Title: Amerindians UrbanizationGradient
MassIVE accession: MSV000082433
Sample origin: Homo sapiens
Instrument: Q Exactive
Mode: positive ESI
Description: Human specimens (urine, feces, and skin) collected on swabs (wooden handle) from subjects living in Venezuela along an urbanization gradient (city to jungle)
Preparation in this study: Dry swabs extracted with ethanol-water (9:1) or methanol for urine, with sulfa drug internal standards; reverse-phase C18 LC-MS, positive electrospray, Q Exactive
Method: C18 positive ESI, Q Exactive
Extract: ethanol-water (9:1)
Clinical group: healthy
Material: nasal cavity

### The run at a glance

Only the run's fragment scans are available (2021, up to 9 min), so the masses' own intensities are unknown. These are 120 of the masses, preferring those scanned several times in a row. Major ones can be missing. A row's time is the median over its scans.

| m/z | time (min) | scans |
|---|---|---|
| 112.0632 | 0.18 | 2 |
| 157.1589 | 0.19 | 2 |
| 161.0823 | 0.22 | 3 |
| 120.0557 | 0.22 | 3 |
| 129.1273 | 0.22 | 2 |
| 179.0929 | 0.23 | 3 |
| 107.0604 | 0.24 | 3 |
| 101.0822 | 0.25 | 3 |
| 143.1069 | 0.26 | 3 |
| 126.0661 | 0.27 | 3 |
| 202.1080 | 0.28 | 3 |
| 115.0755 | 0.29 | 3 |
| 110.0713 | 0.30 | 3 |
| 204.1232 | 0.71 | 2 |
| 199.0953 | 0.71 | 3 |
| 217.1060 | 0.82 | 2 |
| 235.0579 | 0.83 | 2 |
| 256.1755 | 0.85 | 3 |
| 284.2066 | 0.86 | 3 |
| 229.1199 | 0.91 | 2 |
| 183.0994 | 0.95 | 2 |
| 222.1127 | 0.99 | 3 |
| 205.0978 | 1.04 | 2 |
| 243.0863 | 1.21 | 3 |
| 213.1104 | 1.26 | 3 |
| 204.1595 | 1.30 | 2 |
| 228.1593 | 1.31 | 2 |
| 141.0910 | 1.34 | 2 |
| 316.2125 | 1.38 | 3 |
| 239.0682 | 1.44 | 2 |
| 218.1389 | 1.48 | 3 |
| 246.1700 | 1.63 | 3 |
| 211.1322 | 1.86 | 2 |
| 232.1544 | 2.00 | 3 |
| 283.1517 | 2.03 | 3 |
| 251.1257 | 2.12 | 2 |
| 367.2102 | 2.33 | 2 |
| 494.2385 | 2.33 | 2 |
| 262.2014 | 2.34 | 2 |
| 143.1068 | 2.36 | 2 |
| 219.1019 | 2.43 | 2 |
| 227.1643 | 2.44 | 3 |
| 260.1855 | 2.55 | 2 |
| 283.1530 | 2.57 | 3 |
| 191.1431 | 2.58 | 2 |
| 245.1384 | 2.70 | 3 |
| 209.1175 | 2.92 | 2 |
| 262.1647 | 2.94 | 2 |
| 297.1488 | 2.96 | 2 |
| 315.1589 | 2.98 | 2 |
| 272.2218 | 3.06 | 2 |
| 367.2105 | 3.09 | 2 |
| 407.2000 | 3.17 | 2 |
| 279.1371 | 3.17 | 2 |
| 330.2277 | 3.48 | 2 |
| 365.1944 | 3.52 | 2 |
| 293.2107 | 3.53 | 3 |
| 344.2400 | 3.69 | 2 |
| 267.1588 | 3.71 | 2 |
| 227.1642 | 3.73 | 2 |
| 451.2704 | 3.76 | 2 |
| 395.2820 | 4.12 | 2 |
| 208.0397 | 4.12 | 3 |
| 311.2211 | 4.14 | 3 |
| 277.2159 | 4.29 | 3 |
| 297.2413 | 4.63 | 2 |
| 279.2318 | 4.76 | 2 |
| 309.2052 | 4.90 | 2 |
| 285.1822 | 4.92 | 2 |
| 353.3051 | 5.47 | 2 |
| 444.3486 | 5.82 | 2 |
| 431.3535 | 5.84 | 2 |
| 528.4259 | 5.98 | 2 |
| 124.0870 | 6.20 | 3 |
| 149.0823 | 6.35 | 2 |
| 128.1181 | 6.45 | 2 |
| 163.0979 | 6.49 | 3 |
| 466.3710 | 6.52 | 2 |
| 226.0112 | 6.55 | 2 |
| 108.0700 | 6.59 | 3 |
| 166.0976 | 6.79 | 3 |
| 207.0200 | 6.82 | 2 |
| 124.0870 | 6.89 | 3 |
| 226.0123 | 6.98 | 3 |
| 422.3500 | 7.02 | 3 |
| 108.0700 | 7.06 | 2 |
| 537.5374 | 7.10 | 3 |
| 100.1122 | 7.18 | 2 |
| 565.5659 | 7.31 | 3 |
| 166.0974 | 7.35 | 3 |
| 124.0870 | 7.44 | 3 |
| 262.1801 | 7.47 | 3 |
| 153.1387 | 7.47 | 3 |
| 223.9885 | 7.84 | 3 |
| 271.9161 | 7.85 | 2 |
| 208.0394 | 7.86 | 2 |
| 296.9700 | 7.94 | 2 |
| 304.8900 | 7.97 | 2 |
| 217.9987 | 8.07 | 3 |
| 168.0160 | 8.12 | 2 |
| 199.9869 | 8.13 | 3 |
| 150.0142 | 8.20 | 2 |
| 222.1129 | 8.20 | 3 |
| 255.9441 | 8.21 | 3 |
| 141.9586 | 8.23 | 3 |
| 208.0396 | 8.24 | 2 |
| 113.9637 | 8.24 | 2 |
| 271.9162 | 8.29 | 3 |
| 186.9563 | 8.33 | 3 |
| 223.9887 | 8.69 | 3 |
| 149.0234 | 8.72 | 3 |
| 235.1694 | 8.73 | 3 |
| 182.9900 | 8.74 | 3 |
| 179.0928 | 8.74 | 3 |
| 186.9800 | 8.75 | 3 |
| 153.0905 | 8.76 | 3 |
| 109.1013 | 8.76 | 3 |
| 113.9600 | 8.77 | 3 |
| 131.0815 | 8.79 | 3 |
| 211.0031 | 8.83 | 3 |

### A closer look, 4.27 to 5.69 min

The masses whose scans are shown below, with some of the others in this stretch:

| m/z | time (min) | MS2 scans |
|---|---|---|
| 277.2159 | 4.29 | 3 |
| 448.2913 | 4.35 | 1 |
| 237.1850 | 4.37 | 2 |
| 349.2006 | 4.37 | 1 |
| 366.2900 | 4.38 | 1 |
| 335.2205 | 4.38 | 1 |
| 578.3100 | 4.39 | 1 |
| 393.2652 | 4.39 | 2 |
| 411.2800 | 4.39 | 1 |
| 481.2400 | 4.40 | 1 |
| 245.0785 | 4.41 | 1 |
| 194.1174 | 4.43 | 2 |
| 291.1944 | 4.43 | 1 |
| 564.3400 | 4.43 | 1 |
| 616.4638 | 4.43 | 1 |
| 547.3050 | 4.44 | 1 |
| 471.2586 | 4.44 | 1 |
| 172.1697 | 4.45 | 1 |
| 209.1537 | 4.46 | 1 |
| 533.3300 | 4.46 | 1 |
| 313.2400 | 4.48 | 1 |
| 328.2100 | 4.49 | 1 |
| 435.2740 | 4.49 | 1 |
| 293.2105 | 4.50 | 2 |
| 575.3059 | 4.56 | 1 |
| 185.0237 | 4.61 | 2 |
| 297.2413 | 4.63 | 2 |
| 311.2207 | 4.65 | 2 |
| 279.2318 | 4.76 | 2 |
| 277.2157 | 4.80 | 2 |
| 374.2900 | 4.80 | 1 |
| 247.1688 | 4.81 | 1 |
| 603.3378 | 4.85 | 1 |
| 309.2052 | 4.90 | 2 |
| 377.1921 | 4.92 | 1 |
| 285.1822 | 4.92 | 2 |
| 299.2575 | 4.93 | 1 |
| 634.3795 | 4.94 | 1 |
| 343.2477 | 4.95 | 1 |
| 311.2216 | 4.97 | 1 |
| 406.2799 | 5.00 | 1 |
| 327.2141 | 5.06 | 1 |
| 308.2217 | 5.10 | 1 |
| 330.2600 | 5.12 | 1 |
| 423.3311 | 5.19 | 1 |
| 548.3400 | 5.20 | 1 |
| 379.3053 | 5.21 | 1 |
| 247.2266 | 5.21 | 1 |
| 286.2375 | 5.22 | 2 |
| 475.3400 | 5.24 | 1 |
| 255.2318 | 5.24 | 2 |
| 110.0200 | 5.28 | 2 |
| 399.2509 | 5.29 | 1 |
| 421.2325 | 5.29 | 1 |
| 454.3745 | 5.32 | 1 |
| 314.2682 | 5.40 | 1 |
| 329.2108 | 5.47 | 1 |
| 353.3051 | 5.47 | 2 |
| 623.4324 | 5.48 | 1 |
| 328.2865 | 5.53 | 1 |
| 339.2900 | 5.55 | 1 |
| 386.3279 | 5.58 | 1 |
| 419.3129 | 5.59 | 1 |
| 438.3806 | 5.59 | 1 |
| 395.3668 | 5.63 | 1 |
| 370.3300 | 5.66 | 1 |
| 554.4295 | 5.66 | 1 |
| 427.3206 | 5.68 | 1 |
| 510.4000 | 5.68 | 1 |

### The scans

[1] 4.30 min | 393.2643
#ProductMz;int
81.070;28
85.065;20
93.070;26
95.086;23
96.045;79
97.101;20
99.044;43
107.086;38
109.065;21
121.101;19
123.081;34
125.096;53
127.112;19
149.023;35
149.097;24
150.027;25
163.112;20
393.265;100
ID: Tentative composition C23H37O5+. Confidence 0.78.
Peak assignments:
81.070 = C6H9+
85.065 = C5H9O+
93.070 = C7H9+
95.086 = C7H11+
97.101 = C7H13+
99.044 = C5H7O2+
107.086 = C8H11+
109.065 = C7H9O+
123.081 = C8H11O+
127.112 = C8H15O+
149.023 = C8H5O3+
149.097 = C10H13O+
163.112 = C11H15O+
393.265 = C23H37O5+ (precursor)

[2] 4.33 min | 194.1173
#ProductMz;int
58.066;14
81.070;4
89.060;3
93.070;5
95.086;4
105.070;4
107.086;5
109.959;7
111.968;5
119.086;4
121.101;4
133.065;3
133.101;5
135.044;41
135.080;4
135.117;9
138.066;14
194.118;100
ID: Likely formula C11H15NO2 ([M+H]+, ion C11H16NO2+). Confidence 0.85.
Ranked candidates for C11H15NO2 [M+H]+:
3,4-Methylenedioxy-N-methylamphetamine (MDMA), CNC(C)Cc1ccc2c(c1)OCO2 46%
1,3-Benzodioxolylbutanamine, CCC(N)Cc1ccc2c(c1)OCO2 12%
something else 42%
Peak assignments:
58.066 = C3H8N+
81.070 = C6H9+
93.070 = C7H9+
95.086 = C7H11+
105.070 = C8H9+
107.086 = C8H11+
119.086 = C9H11+
133.065 = C9H9O+
133.101 = C10H13+
135.044 = C8H7O2+
135.080 = C9H11O+
135.117 = C10H15+
194.118 = C11H16NO2+ (precursor)

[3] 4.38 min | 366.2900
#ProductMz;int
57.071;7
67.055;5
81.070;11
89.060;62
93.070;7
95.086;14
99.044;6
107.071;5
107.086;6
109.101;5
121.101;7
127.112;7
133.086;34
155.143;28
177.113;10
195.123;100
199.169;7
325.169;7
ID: Fragments with one fitting formula: 109.101 C8H13+, 107.086 C8H11+, 107.071 C4H11O3+, 99.044 C5H7O2+, 95.086 C7H11+, 93.070 C7H9+, 89.060 C4H9O2+, 81.070 C6H9+, 67.055 C5H7+, 57.071 C4H9+.

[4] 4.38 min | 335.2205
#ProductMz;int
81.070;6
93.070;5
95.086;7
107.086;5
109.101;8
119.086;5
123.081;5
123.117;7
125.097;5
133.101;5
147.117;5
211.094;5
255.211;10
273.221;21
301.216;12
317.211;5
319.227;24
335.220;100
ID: Mass differences fit H2O to 317.211. Candidate ion formulas, none certain: C20H31O4+, score 0.86. If C20H31O4+: assigned product ions: 317.211 C20H29O3+, 273.221 C19H29O+, 255.211 C19H27+, 147.117 C11H15+, 133.101 C10H13+, 123.117 C9H15+, 123.081 C8H11O+, 119.086 C9H11+, 109.101 C8H13+, 107.086 C8H11+, 95.086 C7H11+, 93.070 C7H9+, 81.070 C6H9+. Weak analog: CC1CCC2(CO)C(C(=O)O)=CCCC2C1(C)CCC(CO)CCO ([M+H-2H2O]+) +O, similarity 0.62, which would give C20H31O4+.

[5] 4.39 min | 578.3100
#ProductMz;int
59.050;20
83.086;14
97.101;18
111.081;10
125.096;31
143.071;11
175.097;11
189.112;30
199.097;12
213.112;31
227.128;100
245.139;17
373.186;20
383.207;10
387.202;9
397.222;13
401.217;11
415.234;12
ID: Fragments with one fitting formula: 97.101 C7H13+, 83.086 C6H11+, 59.050 C3H7O+. Candidate ion formulas, none certain: C27H49NO10P+, score 0.31.

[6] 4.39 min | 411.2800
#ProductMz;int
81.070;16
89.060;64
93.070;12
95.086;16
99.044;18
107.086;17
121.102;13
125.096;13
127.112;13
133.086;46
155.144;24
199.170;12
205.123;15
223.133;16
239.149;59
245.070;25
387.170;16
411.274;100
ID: Fragments with one fitting formula: 155.144 C10H19O+, 107.086 C8H11+, 95.086 C7H11+, 93.070 C7H9+, 89.060 C4H9O2+, 81.070 C6H9+.

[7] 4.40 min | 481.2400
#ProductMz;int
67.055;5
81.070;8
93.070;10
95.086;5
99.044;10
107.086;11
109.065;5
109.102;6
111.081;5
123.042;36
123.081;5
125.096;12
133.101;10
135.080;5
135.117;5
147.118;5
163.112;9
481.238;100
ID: The ion is C23H38NaO9+. This ion alone may not settle the call. Confidence 0.94.
Peak assignments:
67.055 = C5H7+
81.070 = C6H9+
93.070 = C7H9+
95.086 = C7H11+
99.044 = C5H7O2+
107.086 = C8H11+
109.065 = C7H9O+
109.102 = C8H13+
111.081 = C7H11O+
123.042 = C5H8NaO2+
123.081 = C8H11O+
133.101 = C10H13+
135.080 = C9H11O+
135.117 = C10H15+
147.118 = C11H15+
163.112 = C11H15O+
481.238 = C23H38NaO9+ (precursor)

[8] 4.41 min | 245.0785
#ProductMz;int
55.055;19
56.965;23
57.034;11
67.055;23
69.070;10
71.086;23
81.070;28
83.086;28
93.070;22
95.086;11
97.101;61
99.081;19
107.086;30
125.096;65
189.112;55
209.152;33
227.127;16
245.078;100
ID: Tentative composition C12H14NaO4+. A better scan would help confirm this. Confidence 0.84.
Peak assignments:
55.055 = C4H7+
57.034 = C3H5O+
67.055 = C5H7+
69.070 = C5H9+
71.086 = C5H11+
81.070 = C6H9+
83.086 = C6H11+
93.070 = C7H9+
95.086 = C7H11+
99.081 = C6H11O+
107.086 = C8H11+
245.078 = C12H14NaO4+ (precursor)

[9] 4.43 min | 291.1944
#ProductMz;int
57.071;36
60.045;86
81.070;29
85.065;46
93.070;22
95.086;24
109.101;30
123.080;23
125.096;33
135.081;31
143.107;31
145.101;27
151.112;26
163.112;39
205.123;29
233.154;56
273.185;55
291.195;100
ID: The ion is C18H27O3+. Confidence 0.99.
Peak assignments:
57.071 = C4H9+
81.070 = C6H9+
85.065 = C5H9O+
93.070 = C7H9+
95.086 = C7H11+
109.101 = C8H13+
123.080 = C8H11O+
135.081 = C9H11O+
143.107 = C8H15O2+
145.101 = C11H13+
151.112 = C10H15O+
163.112 = C11H15O+
205.123 = C13H17O2+
233.154 = C15H21O2+
273.185 = C18H25O2+
291.195 = C18H27O3+ (precursor)

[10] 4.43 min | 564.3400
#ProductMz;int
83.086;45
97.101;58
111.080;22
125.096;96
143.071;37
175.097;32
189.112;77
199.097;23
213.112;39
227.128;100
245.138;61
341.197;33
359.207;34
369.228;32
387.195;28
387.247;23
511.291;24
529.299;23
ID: Tentative composition C27H50NO11+.
Peak assignments:
83.086 = C6H11+
97.101 = C7H13+
111.080 = C7H11O+
143.071 = C7H11O3+
175.097 = C8H15O4+
189.112 = C9H17O4+
199.097 = C10H15O4+
213.112 = C11H17O4+
227.128 = C12H19O4+
245.138 = C12H21O5+
341.197 = C18H29O6+
359.207 = C18H31O7+
369.228 = C20H33O6+
511.291 = C27H43O9+
529.299 = C27H45O10+

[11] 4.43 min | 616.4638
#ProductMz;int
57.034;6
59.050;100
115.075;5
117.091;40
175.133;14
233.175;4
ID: Likely PPG (10), CC(O)COC(C)COC(C)COC(C)COC(C)COC(C)COC(C)COC(C)COC(C)COC(C)CO (C30H62O11, [M+NH4]+). Confidence 0.81.
Ranked candidates for C30H62O11 [M+NH4]+:
PPG (10), CC(O)COC(C)COC(C)COC(C)COC(C)COC(C)COC(C)COC(C)COC(C)COC(C)CO 81%
CC(O)COC(C)COC(C)COC(C)COC(C)COCC(C)OCC(C)OCC(C)OCC(C)OCC(C)O 6%
something else 13%
Peak assignments:
57.034 = C3H5O+
59.050 = C3H7O+
115.075 = C6H11O2+
117.091 = C6H13O2+
175.133 = C9H19O3+
233.175 = C12H25O4+

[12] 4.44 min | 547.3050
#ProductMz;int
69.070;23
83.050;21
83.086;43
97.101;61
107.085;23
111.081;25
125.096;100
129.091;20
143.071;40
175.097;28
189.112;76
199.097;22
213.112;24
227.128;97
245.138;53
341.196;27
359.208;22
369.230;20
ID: Fragments with one fitting formula: 143.071 C7H11O3+, 107.085 C8H11+, 97.101 C7H13+, 83.086 C6H11+, 83.050 C5H7O+, 69.070 C5H9+. Candidate ion formulas, none certain: C26H47N2O8S+, score 0.19.

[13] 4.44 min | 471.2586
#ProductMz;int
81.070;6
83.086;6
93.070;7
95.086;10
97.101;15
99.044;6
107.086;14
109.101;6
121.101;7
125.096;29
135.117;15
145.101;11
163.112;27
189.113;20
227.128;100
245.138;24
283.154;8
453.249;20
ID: Likely formula C24H38O9 ([M+H]+, ion C24H39O9+). Confidence 0.83.
Peak assignments:
81.070 = C6H9+
83.086 = C6H11+
93.070 = C7H9+
95.086 = C7H11+
97.101 = C7H13+
99.044 = C5H7O2+
107.086 = C8H11+
109.101 = C8H13+
135.117 = C10H15+
145.101 = C11H13+
163.112 = C11H15O+
189.113 = C9H17O4+
227.128 = C12H19O4+
245.138 = C12H21O5+
283.154 = C15H23O5+
453.249 = C24H37O8+

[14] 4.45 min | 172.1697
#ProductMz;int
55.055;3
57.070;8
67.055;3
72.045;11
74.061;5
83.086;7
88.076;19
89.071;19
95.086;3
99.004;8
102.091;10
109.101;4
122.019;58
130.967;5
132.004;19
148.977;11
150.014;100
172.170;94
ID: The ion is C10H22NO+. Some main peaks are unassigned, so the spectrum may be mixed.

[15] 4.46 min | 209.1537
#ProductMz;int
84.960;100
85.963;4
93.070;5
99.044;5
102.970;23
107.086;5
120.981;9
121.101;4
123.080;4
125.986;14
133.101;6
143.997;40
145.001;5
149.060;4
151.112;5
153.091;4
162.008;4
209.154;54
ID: The ion is C13H21O2+. A better scan would help confirm this. Some main peaks are unassigned, so the spectrum may be mixed.

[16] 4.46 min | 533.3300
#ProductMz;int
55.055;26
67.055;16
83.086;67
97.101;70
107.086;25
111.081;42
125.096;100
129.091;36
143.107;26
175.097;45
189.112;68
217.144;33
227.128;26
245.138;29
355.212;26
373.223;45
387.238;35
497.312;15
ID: Tentative composition C27H49O10+.
Peak assignments:
55.055 = C4H7+
67.055 = C5H7+
83.086 = C6H11+
97.101 = C7H13+
107.086 = C8H11+
111.081 = C7H11O+
129.091 = C7H13O2+
143.107 = C8H15O2+
175.097 = C8H15O4+
189.112 = C9H17O4+
217.144 = C11H21O4+
227.128 = C12H19O4+
245.138 = C12H21O5+
355.212 = C19H31O6+
373.223 = C19H33O7+
387.238 = C20H35O7+
497.312 = C27H45O8+

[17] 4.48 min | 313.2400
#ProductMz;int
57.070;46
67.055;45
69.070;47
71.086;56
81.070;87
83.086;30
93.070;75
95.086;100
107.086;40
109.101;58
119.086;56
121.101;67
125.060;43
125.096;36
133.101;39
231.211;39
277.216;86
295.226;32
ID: Fragments with one fitting formula: 109.101 C8H13+, 107.086 C8H11+, 95.086 C7H11+, 93.070 C7H9+, 83.086 C6H11+, 81.070 C6H9+, 71.086 C5H11+, 69.070 C5H9+, 67.055 C5H7+, 57.070 C4H9+.

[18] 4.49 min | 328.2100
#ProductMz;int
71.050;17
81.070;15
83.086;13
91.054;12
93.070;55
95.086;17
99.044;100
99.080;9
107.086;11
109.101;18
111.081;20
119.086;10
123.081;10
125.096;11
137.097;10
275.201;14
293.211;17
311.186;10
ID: Tentative composition C17H30NO5+. A better scan would help confirm this. Confidence 0.71.
Peak assignments:
71.050 = C4H7O+
81.070 = C6H9+
83.086 = C6H11+
91.054 = C7H7+
93.070 = C7H9+
95.086 = C7H11+
99.044 = C5H7O2+
99.080 = C6H11O+
107.086 = C8H11+
109.101 = C8H13+
111.081 = C7H11O+
119.086 = C9H11+
123.081 = C8H11O+
137.097 = C9H13O+
311.186 = C17H27O5+

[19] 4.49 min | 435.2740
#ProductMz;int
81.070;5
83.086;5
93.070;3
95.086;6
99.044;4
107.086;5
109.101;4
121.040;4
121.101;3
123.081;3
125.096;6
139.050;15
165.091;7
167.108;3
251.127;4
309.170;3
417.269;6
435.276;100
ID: The ion is C25H39O6+. A better scan would help confirm this. Confidence 0.97.
Peak assignments:
81.070 = C6H9+
83.086 = C6H11+
93.070 = C7H9+
95.086 = C7H11+
99.044 = C5H7O2+
107.086 = C8H11+
109.101 = C8H13+
123.081 = C8H11O+
165.091 = C10H13O2+
167.108 = C10H15O2+
251.127 = C14H19O4+
309.170 = C17H25O5+
435.276 = C25H39O6+ (precursor)

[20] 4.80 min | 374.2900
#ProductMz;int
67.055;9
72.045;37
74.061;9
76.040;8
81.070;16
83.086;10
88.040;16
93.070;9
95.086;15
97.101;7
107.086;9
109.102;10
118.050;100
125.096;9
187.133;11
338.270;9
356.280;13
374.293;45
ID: Likely formula C20H39NO5 ([M+H]+, ion C20H40NO5+). Confidence 0.84.
Peak assignments:
67.055 = C5H7+
72.045 = C3H6NO+
74.061 = C3H8NO+
76.040 = C2H6NO2+
81.070 = C6H9+
83.086 = C6H11+
88.040 = C3H6NO2+
93.070 = C7H9+
95.086 = C7H11+
97.101 = C7H13+
107.086 = C8H11+
109.102 = C8H13+
118.050 = C4H8NO3+
187.133 = C10H19O3+
338.270 = C20H36NO3+
356.280 = C20H38NO4+
374.293 = C20H40NO5+ (precursor)

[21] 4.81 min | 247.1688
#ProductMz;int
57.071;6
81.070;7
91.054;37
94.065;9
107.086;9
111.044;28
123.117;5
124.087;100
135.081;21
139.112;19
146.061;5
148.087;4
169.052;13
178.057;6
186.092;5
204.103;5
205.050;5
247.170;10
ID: Tentative composition C16H23O2+. A better scan would help confirm this.

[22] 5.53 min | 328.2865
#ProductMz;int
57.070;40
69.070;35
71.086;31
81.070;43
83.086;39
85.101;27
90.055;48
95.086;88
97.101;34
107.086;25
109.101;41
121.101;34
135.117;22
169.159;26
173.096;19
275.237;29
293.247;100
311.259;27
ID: The ion is C19H38NO3+. Confidence 1.00.
Peak assignments:
57.070 = C4H9+
69.070 = C5H9+
71.086 = C5H11+
81.070 = C6H9+
83.086 = C6H11+
85.101 = C6H13+
95.086 = C7H11+
97.101 = C7H13+
107.086 = C8H11+
109.101 = C8H13+
135.117 = C10H15+
169.159 = C11H21O+
275.237 = C19H31O+
293.247 = C19H33O2+
311.259 = C19H35O3+

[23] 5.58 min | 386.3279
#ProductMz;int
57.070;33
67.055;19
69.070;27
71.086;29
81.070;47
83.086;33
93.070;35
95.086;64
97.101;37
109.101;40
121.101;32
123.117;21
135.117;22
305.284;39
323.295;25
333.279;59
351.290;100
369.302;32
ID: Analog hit: Nephromopsic acid | CCCCCCCCCCCCCC1OC(=O)C(C)C1C(=O)O | [M+NH4]+ | delta +42.0470 | +C3H6. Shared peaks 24, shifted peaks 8. Likely C22H40O4, observed as [M+NH4]+. Reads as C3H6 more (longer chain). The link is tentative.
Peak assignments:
57.070 = C4H9+
67.055 = C5H7+
69.070 = C5H9+
71.086 = C5H11+
81.070 = C6H9+
83.086 = C6H11+
93.070 = C7H9+
95.086 = C7H11+
97.101 = C7H13+
109.101 = C8H13+
123.117 = C9H15+
135.117 = C10H15+
305.284 = C21H37O+
323.295 = C21H39O2+
333.279 = C22H37O2+
351.290 = C22H39O3+
369.302 = C22H41O4+

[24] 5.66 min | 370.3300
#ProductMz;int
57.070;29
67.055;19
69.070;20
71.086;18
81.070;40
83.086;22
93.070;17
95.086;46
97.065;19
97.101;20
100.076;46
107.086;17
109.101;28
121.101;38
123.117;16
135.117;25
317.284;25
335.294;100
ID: Level 3: related to FA 18:1 amide, with +C4H8O2 (+88.0524 Da). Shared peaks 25, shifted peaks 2. Formula C22H43NO3, [M+H]+. The link is tentative.
Peak assignments:
57.070 = C4H9+
67.055 = C5H7+
69.070 = C5H9+
71.086 = C5H11+
81.070 = C6H9+
83.086 = C6H11+
93.070 = C7H9+
95.086 = C7H11+
97.065 = C6H9O+
97.101 = C7H13+
100.076 = C5H10NO+
107.086 = C8H11+
109.101 = C8H13+
123.117 = C9H15+
135.117 = C10H15+
335.294 = C22H39O2+

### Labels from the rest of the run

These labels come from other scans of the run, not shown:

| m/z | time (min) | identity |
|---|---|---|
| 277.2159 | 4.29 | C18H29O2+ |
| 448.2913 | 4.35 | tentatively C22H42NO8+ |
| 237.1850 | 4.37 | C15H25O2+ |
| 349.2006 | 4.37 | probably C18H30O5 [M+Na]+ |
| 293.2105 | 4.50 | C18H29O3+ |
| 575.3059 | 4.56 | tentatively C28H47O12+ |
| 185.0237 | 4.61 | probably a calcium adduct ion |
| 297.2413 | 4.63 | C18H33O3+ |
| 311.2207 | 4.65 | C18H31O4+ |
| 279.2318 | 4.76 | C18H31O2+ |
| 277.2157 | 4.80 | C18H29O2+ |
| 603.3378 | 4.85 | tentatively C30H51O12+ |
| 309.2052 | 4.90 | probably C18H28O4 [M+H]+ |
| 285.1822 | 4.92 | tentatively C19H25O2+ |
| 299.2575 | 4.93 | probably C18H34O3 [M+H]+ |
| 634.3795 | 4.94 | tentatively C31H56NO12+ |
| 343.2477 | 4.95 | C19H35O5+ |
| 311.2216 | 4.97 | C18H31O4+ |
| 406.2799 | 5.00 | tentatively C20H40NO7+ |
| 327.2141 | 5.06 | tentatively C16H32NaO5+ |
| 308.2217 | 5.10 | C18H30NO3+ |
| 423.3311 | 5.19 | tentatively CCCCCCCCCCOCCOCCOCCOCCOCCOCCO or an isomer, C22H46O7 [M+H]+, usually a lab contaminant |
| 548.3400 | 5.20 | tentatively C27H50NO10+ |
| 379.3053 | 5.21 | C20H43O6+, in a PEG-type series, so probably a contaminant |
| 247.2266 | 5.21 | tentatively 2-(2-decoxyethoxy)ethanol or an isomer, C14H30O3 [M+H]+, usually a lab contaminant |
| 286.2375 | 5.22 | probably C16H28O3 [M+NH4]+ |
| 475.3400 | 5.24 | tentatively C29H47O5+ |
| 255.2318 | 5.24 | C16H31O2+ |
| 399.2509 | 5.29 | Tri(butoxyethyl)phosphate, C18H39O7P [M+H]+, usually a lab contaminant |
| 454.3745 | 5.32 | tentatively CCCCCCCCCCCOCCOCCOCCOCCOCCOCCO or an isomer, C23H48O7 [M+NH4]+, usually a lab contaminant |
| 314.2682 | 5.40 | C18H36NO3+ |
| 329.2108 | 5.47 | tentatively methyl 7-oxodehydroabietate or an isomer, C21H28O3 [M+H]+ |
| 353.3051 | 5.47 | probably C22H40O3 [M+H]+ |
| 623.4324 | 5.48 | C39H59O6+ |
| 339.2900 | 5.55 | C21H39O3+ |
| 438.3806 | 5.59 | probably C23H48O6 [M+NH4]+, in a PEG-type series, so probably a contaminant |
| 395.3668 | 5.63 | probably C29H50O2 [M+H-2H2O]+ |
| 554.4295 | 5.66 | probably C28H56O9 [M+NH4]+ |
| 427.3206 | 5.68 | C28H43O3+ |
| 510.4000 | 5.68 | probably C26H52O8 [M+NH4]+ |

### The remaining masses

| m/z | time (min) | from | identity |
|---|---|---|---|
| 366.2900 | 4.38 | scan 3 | unknown |
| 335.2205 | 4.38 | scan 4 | unknown |
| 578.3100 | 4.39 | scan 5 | unknown |
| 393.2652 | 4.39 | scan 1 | tentatively C23H37O5+ |
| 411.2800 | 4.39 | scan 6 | unknown |
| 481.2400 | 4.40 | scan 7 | probably C23H38NaO9+ |
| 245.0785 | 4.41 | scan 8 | tentatively C12H14NaO4+ |
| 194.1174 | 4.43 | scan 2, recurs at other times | probably C11H15NO2 [M+H]+ (perhaps background, or a peak's tail) |
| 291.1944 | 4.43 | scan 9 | C18H27O3+ |
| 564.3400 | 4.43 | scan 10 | tentatively C27H50NO11+ |
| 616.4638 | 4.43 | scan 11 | likely PPG (10), C30H62O11 [M+NH4]+, usually a lab contaminant |
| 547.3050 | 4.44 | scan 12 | unknown |
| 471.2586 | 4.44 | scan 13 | probably C24H38O9 [M+H]+ |
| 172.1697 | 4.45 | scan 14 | probably C10H22NO+ (the spectrum may be mixed) |
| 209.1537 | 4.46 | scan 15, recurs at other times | probably C13H21O2+ (the spectrum may be mixed) (perhaps background, or a peak's tail) |
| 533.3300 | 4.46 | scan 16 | tentatively C27H49O10+ |
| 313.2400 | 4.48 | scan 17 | unknown |
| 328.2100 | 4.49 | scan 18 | tentatively C17H30NO5+ |
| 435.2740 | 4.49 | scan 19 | probably C25H39O6+ |
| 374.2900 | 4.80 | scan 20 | probably C20H39NO5 [M+H]+ |
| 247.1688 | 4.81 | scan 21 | tentatively C16H23O2+ |
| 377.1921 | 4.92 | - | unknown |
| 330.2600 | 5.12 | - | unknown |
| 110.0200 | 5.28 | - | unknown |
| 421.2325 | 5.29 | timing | probably [M+Na]+ of the molecule that gives 399.2509 (Tri(butoxyethyl)phosphate), usually a lab contaminant |
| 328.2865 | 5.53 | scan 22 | C19H38NO3+ |
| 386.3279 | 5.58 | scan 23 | probably C22H40O4 [M+NH4]+ |
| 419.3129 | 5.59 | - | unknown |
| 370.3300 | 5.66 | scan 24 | probably C22H43NO3 [M+H]+ |

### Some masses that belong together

- At 5.29 min, 2 masses probably come from one molecule, Tri(butoxyethyl)phosphate (C18H39O7P), usually a lab contaminant: 399.2509 [M+H]+ and 421.2325 [M+Na]+.